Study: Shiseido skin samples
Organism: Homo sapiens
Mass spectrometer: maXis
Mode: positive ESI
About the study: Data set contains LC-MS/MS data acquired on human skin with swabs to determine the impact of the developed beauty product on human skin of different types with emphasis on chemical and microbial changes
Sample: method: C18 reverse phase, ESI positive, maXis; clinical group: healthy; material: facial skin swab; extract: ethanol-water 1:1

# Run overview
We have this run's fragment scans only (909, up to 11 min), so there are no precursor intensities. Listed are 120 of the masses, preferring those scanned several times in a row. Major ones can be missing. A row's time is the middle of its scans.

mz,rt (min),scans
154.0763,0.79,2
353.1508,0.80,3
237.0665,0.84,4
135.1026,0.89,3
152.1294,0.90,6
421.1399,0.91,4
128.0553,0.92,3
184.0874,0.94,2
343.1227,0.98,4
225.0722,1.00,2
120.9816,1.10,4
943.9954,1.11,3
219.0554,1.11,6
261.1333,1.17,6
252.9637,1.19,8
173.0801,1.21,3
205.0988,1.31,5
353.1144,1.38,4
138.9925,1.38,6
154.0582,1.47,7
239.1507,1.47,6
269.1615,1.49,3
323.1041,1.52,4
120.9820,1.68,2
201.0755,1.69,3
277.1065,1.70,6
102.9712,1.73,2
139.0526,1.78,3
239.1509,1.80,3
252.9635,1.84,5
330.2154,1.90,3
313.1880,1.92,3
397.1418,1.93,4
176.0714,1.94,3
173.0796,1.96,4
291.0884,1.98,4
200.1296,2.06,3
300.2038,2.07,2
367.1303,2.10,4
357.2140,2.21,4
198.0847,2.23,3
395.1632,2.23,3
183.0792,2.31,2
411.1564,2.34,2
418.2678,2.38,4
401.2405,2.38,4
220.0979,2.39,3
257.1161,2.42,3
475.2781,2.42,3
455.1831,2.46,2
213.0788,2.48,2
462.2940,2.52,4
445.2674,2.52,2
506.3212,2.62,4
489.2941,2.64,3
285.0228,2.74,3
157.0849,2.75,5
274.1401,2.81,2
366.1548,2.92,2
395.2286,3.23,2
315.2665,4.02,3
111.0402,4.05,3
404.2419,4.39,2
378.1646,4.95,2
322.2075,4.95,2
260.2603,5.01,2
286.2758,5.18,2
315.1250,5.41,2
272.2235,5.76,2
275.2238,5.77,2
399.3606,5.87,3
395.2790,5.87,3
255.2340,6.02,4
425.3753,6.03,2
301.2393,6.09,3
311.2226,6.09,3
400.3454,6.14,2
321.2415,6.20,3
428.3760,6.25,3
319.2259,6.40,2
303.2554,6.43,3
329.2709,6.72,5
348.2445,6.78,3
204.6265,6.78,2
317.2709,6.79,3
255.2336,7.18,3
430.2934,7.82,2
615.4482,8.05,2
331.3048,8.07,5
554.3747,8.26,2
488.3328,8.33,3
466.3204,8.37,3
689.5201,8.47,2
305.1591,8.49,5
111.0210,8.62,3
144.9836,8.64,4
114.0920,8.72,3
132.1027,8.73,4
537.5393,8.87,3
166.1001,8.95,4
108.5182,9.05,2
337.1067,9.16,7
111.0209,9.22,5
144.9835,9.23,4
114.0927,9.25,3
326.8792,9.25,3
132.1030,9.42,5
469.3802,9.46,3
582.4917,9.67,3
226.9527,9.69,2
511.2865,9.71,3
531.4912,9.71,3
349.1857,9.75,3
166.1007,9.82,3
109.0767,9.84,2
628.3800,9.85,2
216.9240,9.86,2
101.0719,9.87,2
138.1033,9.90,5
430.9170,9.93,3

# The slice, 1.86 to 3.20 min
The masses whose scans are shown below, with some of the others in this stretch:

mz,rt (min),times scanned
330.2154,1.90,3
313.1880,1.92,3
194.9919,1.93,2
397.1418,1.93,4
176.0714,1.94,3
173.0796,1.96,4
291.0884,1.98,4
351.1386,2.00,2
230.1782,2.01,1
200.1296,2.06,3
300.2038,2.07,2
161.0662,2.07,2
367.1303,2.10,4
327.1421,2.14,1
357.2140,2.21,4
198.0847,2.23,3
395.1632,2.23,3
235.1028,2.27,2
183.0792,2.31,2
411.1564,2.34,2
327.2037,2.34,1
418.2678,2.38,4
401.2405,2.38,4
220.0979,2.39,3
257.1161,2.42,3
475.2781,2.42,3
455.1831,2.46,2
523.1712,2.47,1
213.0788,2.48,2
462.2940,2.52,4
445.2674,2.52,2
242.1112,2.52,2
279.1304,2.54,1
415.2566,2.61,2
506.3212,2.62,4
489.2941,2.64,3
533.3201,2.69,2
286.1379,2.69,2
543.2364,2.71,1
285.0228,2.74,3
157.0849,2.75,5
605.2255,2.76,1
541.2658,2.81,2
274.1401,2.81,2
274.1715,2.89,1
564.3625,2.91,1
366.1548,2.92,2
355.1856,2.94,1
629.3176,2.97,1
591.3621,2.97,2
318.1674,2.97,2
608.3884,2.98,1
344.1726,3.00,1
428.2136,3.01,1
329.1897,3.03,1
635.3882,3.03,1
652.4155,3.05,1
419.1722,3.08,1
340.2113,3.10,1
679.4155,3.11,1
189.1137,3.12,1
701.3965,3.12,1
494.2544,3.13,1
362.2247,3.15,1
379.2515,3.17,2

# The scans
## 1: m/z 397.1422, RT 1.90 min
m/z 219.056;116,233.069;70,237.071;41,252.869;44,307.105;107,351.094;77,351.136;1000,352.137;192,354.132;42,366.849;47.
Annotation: Tentative formulas, best first: C18H25N2O6S+, score 0.39; C21H22ClN4O2+, score 0.08. Mass differences fit CH2O2 to 351.136.

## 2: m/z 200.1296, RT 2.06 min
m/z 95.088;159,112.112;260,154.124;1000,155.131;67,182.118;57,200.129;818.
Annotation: Likely formula C10H17NO3 ([M+H]+, ion C10H18NO3+). (p = 0.98). Class: Carboxylic acids and derivatives.
Peak assignments:
112.112 = C7H14N+ loss of C3H4O3
154.124 = C9H16NO+ loss of CH2O2
182.118 = C10H16NO2+ loss of H2O
200.129 = C10H18NO3+ precursor
Possible structures for C10H17NO3 [M+H]+ (probability):
4-(acetamidomethyl)cyclohexane-1-carboxylic acid, CC(=O)NCC1CCC(C(=O)O)CC1 0.27
1-acetamido-4-methylcyclohexane-1-carboxylic acid, CC(=O)NC1(C(=O)O)CCC(C)CC1 0.07
2-acetamido-2-cyclohexylacetic acid, CC(=O)NC(C(=O)O)C1CCCCC1 0.06
something else 0.60

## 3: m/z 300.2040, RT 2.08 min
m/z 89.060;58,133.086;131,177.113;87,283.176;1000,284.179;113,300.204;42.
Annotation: C12H26O7, seen as [M+NH4]+; assigned to Hexaethylene glycol, OCCOCCOCCOCCOCCOCCO. (p = 0.96). Class: Organooxygen compounds.
Peak assignments:
89.060 = C4H9O2+ (*CCOCCO)
133.086 = C6H13O3+ (*CCOCCOCCO)
283.176 = C12H27O7+ loss of NH3
300.204 = C12H30NO7+ precursor
Possible structures for C12H26O7 [M+NH4]+ (probability):
Hexaethylene glycol, OCCOCCOCCOCCOCCOCCO 0.96
something else 0.04

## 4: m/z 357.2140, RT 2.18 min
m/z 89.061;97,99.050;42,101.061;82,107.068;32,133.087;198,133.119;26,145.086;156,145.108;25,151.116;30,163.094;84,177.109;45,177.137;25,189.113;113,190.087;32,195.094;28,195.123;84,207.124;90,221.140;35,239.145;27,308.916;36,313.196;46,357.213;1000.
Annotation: Likely formula C15H32O9 ([M+H]+, ion C15H33O9+). (p = 0.91).
Peak assignments:
89.061 = C4H9O2+
101.061 = C5H9O2+
133.087 = C6H13O3+
145.086 = C7H13O3+
189.113 = C9H17O4+
195.123 = C8H19O5+ loss of C7H14O4
207.124 = C9H19O5+ loss of C6H14O4
221.140 = C10H21O5+ loss of C5H12O4
357.213 = C15H33O9+ precursor
Possible structures for C15H32O9 [M+H]+ (probability):
1,3-bis[2-[2-(2-hydroxyethoxy)ethoxy]ethoxy]propan-2-ol, OCCOCCOCCOCC(O)COCCOCCOCCO 0.08
OCCOCCOCC(COCCOCCO)OCCOCCO 0.08
OCCOCCOCCOCCOCCOCCOCC(O)CO 0.04
something else 0.80

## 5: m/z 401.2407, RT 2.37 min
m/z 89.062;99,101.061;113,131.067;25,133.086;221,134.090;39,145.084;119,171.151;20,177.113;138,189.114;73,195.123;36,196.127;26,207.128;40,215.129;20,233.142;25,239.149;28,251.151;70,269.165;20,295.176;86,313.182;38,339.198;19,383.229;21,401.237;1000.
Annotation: Likely formula C17H36O10 ([M+H]+, ion C17H37O10+). (p = 0.95).
Peak assignments:
101.061 = C5H9O2+
133.086 = C6H13O3+
177.113 = C8H17O4+
189.114 = C9H17O4+
195.123 = C8H19O5+
215.129 = C11H19O4+
239.149 = C10H23O6+ loss of C7H14O4
251.151 = C11H23O6+ loss of C6H14O4
295.176 = C13H27O7+ loss of C4H10O3
339.198 = C15H31O8+ loss of C2H6O2
383.229 = C17H35O9+ loss of H2O
401.237 = C17H37O10+ precursor

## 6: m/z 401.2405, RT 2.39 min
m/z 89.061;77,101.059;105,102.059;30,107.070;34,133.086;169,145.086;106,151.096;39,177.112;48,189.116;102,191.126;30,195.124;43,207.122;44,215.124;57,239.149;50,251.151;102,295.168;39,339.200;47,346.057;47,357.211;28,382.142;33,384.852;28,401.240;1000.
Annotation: Likely formula C17H36O10 ([M+H]+, ion C17H37O10+). (p = 0.90).
Peak assignments:
89.061 = C4H9O2+
101.059 = C5H9O2+
107.070 = C4H11O3+
133.086 = C6H13O3+
145.086 = C7H13O3+
151.096 = C6H15O4+
177.112 = C8H17O4+
191.126 = C9H19O4+
195.124 = C8H19O5+
207.122 = C9H19O5+ loss of C8H18O5
239.149 = C10H23O6+ loss of C7H14O4
251.151 = C11H23O6+ loss of C6H14O4
339.200 = C15H31O8+ loss of C2H6O2
357.211 = C15H33O9+ loss of C2H4O
401.240 = C17H37O10+ precursor

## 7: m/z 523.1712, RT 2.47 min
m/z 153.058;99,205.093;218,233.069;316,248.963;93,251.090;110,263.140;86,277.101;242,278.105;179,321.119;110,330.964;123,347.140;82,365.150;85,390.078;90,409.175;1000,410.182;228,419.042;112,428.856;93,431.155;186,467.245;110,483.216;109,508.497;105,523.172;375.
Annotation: Tentative formulas, best first: C27H27N2O9+, score 0.29.

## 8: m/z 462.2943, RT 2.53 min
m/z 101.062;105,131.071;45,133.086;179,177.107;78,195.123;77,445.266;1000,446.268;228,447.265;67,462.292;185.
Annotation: Likely formula C19H40O11 ([M+NH4]+, ion C19H44NO11+). (p = 0.92). Class: Glycerolipids.
Peak assignments:
131.071 = C6H11O3+
133.086 = C6H13O3+
195.123 = C8H19O5+
445.266 = C19H41O11+ loss of NH3
462.292 = C19H44NO11+ precursor
Possible structures for C19H40O11 [M+NH4]+ (probability):
OCCOCCOCCOCCOCCOCC(O)COCCOCCOCCO (in silico) 0.06
OCCOCCOCCOCCOCC(O)COCCOCCOCCOCCO (in silico) 0.04
something else 0.90

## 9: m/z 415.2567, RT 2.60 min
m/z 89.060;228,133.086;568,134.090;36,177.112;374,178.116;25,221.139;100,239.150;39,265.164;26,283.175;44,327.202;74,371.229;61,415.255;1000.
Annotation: [M+H]+, C18H38O10, OCCOCCOCCOCCOCCOCCOCCOCCOCCO, Nonaethylene glycol [level 2].
Peak assignments:
89.060 = C4H9O2+ (*CCOCCO)
133.086 = C6H13O3+ (*CCOCCOCCO)
177.112 = C8H17O4+ (*CCOCCOCCOCCO)
221.139 = C10H21O5+ (*CCOCCOCCOCCOCCO)
239.150 = C10H23O6+ (*OCCOCCOCCOCCOCCO)
265.164 = C12H25O6+ (*CCOCCOCCOCCOCCOCCO)
283.175 = C12H27O7+ (*OCCOCCOCCOCCOCCOCCO)
327.202 = C14H31O8+ (*OCCOCCOCCOCCOCCOCCOCCO)
371.229 = C16H35O9+ loss of C2H4O
415.255 = C18H39O10+ precursor

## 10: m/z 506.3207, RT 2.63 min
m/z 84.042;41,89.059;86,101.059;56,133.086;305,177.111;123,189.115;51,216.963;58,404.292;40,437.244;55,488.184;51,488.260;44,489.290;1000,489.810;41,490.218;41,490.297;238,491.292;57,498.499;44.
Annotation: Likely formula C21H44O12 ([M+NH4]+, ion C21H48NO12+). (p = 0.91). Class: Glycerolipids.
Peak assignments:
89.059 = C4H9O2+
101.059 = C5H9O2+
133.086 = C6H13O3+
177.111 = C8H17O4+
489.290 = C21H45O12+ loss of NH3
Possible structures for C21H44O12 [M+NH4]+ (probability):
OCCOCCOCCOCCOCCOCC(O)COCCOCCOCCOCCO (in silico) 0.08
OCCOCCOCCOCCOCCOCCOCC(O)COCCOCCOCCO (in silico) 0.05
something else 0.87

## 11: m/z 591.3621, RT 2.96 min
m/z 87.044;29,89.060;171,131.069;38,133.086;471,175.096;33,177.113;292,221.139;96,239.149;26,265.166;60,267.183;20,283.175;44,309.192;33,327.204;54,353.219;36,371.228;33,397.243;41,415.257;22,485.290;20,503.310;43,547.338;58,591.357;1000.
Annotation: [M+H]+ of C26H54O14. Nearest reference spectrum HO-PEG13-OH, OCCOCCOCCOCCOCCOCCOCCOCCOCCOCCOCCOCCOCCO; the fit is partial, so an isomer is as likely.
Peak assignments:
87.044 = C4H7O2+
89.060 = C4H9O2+
131.069 = C6H11O3+
133.086 = C6H13O3+
175.096 = C8H15O4+
177.113 = C8H17O4+
221.139 = C10H21O5+
265.166 = C12H25O6+
591.357 = C26H55O14+ precursor

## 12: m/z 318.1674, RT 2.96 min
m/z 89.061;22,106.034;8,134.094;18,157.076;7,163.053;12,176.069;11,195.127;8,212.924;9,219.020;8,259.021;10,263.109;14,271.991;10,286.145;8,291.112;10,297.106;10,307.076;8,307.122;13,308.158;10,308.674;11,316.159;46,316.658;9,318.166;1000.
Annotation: Tentative composition C16H25NNaO4+. Another ion of the same compound would help confirm this.

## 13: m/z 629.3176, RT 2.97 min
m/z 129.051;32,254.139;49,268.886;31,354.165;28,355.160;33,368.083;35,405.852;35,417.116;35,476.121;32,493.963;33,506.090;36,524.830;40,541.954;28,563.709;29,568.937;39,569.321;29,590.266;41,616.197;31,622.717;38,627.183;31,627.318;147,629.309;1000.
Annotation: Comes out with scan 11, and together they fit one molecule, C26H54O14, as [M+H]+ there and [M+K]+ here. That would make the ion C26H54KO14+.

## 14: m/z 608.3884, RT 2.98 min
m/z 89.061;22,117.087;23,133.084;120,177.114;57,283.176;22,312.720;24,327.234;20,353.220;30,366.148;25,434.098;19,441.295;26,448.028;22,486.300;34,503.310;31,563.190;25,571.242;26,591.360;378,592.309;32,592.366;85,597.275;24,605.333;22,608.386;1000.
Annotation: Comes out with scan 11, and together they fit one molecule, C26H54O14, as [M+H]+ there and [M+NH4]+ here. Likely HO-PEG13-OH, OCCOCCOCCOCCOCCOCCOCCOCCOCCOCCOCCOCCOCCO (C26H54O14, [M+NH4]+). (p = 0.80). Class: Organooxygen compounds. This scan alone may not settle the call.
Peak assignments:
89.061 = C4H9O2+ (*CCOCCO)
283.176 = C12H27O7+ (*OCCOCCOCCOCCOCCOCCO)
327.234 = C22H31O2+
503.310 = C22H47O12+ (*OCCOCCOCCOCCOCCOCCOCCOCCOCCOCCOCCO)
591.360 = C26H55O14+ loss of NH3
608.386 = C26H58NO14+ precursor
Possible structures for C26H54O14 [M+NH4]+ (probability):
HO-PEG13-OH, OCCOCCOCCOCCOCCOCCOCCOCCOCCOCCOCCOCCOCCO 0.80
something else 0.20

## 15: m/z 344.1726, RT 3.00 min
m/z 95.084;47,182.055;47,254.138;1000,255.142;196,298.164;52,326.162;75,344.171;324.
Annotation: Unknown.

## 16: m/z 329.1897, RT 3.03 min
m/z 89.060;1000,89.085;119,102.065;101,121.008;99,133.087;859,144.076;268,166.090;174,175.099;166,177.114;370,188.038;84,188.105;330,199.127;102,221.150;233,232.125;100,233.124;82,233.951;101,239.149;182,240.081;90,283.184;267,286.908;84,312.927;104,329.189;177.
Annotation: Tentative composition C19H25N2O3+. This scan alone may not settle the call. (p = 0.65).
Peak assignments:
188.105 = C12H14NO+ loss of C7H11NO2
283.184 = C18H23N2O+ loss of CH2O2
329.189 = C19H25N2O3+ precursor

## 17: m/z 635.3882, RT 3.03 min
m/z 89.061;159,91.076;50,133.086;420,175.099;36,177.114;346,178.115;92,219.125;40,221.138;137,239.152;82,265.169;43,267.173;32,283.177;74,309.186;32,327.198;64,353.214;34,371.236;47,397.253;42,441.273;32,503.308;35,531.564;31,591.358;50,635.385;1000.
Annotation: [M+H]+ of C28H58O15; best candidate, uncertain: HO-PEG14-OH, OCCOCCOCCOCCOCCOCCOCCOCCOCCOCCOCCOCCOCCOCCO. (p = 0.64).
Peak assignments:
89.061 = C4H9O2+
91.076 = C4H11O2+
133.086 = C6H13O3+
177.114 = C8H17O4+
219.125 = C10H19O5+
221.138 = C10H21O5+
267.173 = C19H23O+
283.177 = C12H27O7+
309.186 = C21H25O2+
353.214 = C16H33O8+
441.273 = C20H41O10+ loss of C8H18O5
503.308 = C22H47O12+ loss of C6H12O3
591.358 = C26H55O14+ loss of C2H4O
635.385 = C28H59O15+ precursor
Possible structures for C28H58O15 [M+H]+ (probability):
HO-PEG14-OH, OCCOCCOCCOCCOCCOCCOCCOCCOCCOCCOCCOCCOCCOCCO 0.64
something else 0.36

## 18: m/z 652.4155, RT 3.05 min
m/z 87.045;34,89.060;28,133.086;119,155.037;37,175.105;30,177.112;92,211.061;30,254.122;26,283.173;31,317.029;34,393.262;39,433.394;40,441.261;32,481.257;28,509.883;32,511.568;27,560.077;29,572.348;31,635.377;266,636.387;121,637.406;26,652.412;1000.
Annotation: Elutes with scan 17, and the two masses fit one molecule, C28H58O15, as [M+H]+ there and [M+NH4]+ here. So this ion is probably C28H62NO15+.

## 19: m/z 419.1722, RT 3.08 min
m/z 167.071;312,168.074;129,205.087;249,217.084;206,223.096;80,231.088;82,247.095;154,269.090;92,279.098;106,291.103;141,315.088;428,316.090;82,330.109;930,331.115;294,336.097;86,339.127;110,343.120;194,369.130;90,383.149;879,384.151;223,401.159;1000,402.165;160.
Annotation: [M+H]+ of C22H26O8; best candidate, uncertain: syringaresinol, COc1cc(C2OCC3C(c4cc(OC)c(O)c(OC)c4)OCC23)cc(OC)c1O. (p = 0.64).
Peak assignments:
167.071 = C9H11O3+
205.087 = C12H13O3+
217.084 = C13H13O3+
223.096 = C12H15O4+ loss of C10H12O4
231.088 = C10H15O6+ loss of C12H12O2
247.095 = C14H15O4+ loss of C8H12O4
291.103 = C19H15O3+
315.088 = C17H15O6+ loss of C5H12O2
339.127 = C20H19O5+
343.120 = C19H19O6+ loss of C3H8O2
369.130 = C21H21O6+
383.149 = C22H23O6+ loss of 2 H2O
401.159 = C22H25O7+ loss of H2O
Possible structures for C22H26O8 [M+H]+ (probability):
syringaresinol, COc1cc(C2OCC3C(c4cc(OC)c(O)c(OC)c4)OCC23)cc(OC)c1O 0.64
something else 0.36

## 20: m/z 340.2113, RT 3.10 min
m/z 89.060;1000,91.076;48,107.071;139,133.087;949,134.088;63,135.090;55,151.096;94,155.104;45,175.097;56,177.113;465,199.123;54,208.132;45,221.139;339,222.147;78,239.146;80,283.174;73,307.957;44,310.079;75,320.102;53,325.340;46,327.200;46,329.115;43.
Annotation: Tentative formulas, best first: C18H30NO5+, score 0.58. Under C18H30NO5+: assigned ions: 239.146 C17H19O+, 208.132 C12H18NO2+, 175.097 C8H15O4+, 151.096 C6H15O4+, 107.071 C4H11O3+, 91.076 C4H11O2+.

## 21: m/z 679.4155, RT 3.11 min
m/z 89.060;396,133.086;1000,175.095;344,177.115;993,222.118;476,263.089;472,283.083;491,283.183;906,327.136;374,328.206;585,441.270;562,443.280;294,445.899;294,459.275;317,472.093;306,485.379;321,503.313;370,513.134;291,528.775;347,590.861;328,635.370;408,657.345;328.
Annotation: Tentative composition C30H63O16+. This scan alone may not settle the call.

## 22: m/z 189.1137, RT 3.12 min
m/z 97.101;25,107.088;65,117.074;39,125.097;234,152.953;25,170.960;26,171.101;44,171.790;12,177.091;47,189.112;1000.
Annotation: Tentatively Azelaic acid, O=C(O)CCCCCCCC(=O)O or a related isomer (C9H16O4, [M+H]+). This scan alone may not settle the call. (p = 0.52).
Peak assignments:
97.101 = C7H13+ loss of C2H4O4
125.097 = C8H13O+ loss of CH2O2 + H2O
171.101 = C9H15O3+ loss of H2O
189.112 = C9H17O4+ precursor
Possible structures for C9H16O4 [M+H]+ (probability):
Azelaic acid, O=C(O)CCCCCCCC(=O)O 0.46
something else 0.54

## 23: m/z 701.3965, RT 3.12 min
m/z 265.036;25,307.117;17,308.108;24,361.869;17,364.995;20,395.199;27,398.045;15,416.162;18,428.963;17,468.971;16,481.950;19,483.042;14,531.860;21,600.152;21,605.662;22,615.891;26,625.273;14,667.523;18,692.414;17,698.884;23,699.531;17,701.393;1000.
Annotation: Tentative composition C30H62NaO16+. Another ion of the same compound would help confirm this.

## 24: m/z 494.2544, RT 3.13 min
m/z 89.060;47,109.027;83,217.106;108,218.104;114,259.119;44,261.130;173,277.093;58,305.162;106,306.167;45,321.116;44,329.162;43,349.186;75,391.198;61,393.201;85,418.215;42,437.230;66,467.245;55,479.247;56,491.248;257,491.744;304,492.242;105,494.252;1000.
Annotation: Mass differences fit HCN to 467.245. By mass alone: 89.060 C4H9O2+.

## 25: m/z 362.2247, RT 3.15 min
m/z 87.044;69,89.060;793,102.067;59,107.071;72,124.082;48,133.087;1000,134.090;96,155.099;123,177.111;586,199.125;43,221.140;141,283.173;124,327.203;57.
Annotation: By mass alone: 89.060 C4H9O2+, 87.044 C4H7O2+.

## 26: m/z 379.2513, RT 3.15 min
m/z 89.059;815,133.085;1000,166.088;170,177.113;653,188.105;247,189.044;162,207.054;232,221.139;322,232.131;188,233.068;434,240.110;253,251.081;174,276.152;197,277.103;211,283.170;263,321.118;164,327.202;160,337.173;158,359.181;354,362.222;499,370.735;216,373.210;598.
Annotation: Mass differences fit NH3 to 362.222. By mass alone: 89.059 C4H9O2+.

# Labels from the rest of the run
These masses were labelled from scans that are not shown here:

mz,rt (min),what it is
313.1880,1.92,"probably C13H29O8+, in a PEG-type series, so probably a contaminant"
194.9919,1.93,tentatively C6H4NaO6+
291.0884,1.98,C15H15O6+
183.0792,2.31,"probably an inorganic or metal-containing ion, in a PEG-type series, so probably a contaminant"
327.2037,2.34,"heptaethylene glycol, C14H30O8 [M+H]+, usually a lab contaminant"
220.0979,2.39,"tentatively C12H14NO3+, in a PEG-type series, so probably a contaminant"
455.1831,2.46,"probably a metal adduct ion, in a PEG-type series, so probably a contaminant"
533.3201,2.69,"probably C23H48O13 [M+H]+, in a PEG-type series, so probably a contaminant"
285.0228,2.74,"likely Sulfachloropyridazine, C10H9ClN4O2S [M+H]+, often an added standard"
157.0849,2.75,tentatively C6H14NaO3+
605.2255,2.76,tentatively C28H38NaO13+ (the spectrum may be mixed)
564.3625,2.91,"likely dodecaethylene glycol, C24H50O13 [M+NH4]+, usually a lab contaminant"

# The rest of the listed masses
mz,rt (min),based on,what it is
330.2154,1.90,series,"probably an ethoxylated polymer, one of a series with steps of C2H4O"
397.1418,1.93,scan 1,unlabelled
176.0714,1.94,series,"probably an ethoxylated polymer, one of a series with steps of C2H4O"
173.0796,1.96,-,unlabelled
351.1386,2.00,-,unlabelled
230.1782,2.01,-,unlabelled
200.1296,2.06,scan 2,probably C10H17NO3 [M+H]+
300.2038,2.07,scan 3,"Hexaethylene glycol, C12H26O7 [M+NH4]+, usually a lab contaminant"
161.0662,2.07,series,"probably an ethoxylated polymer, one of a series with steps of C2H4O"
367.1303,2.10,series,"probably an ethoxylated polymer, one of a series with steps of C2H4O"
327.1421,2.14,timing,"probably [M+2Na-H]+ of the molecule that gives 300.2038 (Hexaethylene glycol), usually a lab contaminant"
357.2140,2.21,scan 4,"probably C15H32O9 [M+H]+, in a PEG-type series, so probably a contaminant"
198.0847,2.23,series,"probably an ethoxylated polymer, one of a series with steps of C2H4O"
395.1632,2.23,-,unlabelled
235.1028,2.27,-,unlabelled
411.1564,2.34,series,"probably an ethoxylated polymer, one of a series with steps of C2H4O"
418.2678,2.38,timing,"probably [M+NH4]+ of the molecule that gives 401.2405 (C17H36O10), in a PEG-type series, so probably a contaminant"
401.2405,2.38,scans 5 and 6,"probably C17H36O10 [M+H]+, in a PEG-type series, so probably a contaminant"
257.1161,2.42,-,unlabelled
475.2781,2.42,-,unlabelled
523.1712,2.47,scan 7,unlabelled
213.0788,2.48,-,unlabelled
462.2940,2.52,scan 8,"probably C19H40O11 [M+NH4]+, in a PEG-type series, so probably a contaminant"
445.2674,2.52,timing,"probably [M+H]+ of the molecule that gives 462.2940 (C19H40O11), in a PEG-type series, so probably a contaminant"
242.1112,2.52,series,"probably an ethoxylated polymer, one of a series with steps of C2H4O"
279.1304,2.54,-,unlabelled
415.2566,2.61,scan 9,"putatively Nonaethylene glycol, C18H38O10 [M+H]+, usually a lab contaminant"
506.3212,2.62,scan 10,"probably C21H44O12 [M+NH4]+, in a PEG-type series, so probably a contaminant"
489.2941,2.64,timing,"probably [M+H]+ of the molecule that gives 506.3212 (C21H44O12), in a PEG-type series, so probably a contaminant"
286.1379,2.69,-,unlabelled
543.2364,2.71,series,"probably an ethoxylated polymer, one of a series with steps of C2H4O"
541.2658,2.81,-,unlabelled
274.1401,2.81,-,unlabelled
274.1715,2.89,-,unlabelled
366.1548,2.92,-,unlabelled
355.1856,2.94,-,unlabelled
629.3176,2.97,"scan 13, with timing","probably [M+K]+ of the molecule that gives 608.3884 (likely HO-PEG13-OH), usually a lab contaminant"
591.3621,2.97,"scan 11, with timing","probably [M+H]+ of the molecule that gives 608.3884 (likely HO-PEG13-OH), usually a lab contaminant"
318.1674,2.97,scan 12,tentatively C16H25NNaO4+
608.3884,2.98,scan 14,"likely HO-PEG13-OH, C26H54O14 [M+NH4]+, usually a lab contaminant"
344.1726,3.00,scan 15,unlabelled
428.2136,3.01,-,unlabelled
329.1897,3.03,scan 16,tentatively C19H25N2O3+
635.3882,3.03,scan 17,"tentatively HO-PEG14-OH, C28H58O15 [M+H]+, usually a lab contaminant"
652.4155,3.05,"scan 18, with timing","probably [M+NH4]+ of the molecule that gives 635.3882 (tentatively HO-PEG14-OH), usually a lab contaminant"
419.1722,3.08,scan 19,"tentatively syringaresinol, C22H26O8 [M+H]+"
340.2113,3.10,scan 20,unlabelled
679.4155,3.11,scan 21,tentatively C30H63O16+
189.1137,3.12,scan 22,"tentatively Azelaic acid or an isomer, C9H16O4 [M+H]+"
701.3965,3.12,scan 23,tentatively C30H62NaO16+
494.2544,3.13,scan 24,unlabelled
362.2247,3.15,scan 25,unlabelled
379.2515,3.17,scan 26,unlabelled

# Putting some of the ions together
- At 2.07 min, 2 masses probably come from one molecule, Hexaethylene glycol (C12H26O7), usually a lab contaminant: 300.2038 [M+NH4]+ and 327.1421 [M+2Na-H]+.
- At 2.38 min, 2 masses probably come from one molecule, C17H36O10, in a PEG-type series, so probably a contaminant: 401.2405 [M+H]+ and 418.2678 [M+NH4]+.
- At 2.52 min, 2 masses probably come from one molecule, C19H40O11, in a PEG-type series, so probably a contaminant: 462.2940 [M+NH4]+ and 445.2674 [M+H]+.
- At 2.62 min, 2 masses probably come from one molecule, C21H44O12, in a PEG-type series, so probably a contaminant: 506.3212 [M+NH4]+ and 489.2941 [M+H]+.
- At 2.98 min, 3 masses probably come from one molecule, likely HO-PEG13-OH (C26H54O14), usually a lab contaminant: 608.3884 [M+NH4]+, 591.3621 [M+H]+ and 629.3176 [M+K]+.
- At 3.03 min, 2 masses probably come from one molecule, tentatively HO-PEG14-OH (C28H58O15), usually a lab contaminant: 635.3882 [M+H]+ and 652.4155 [M+NH4]+.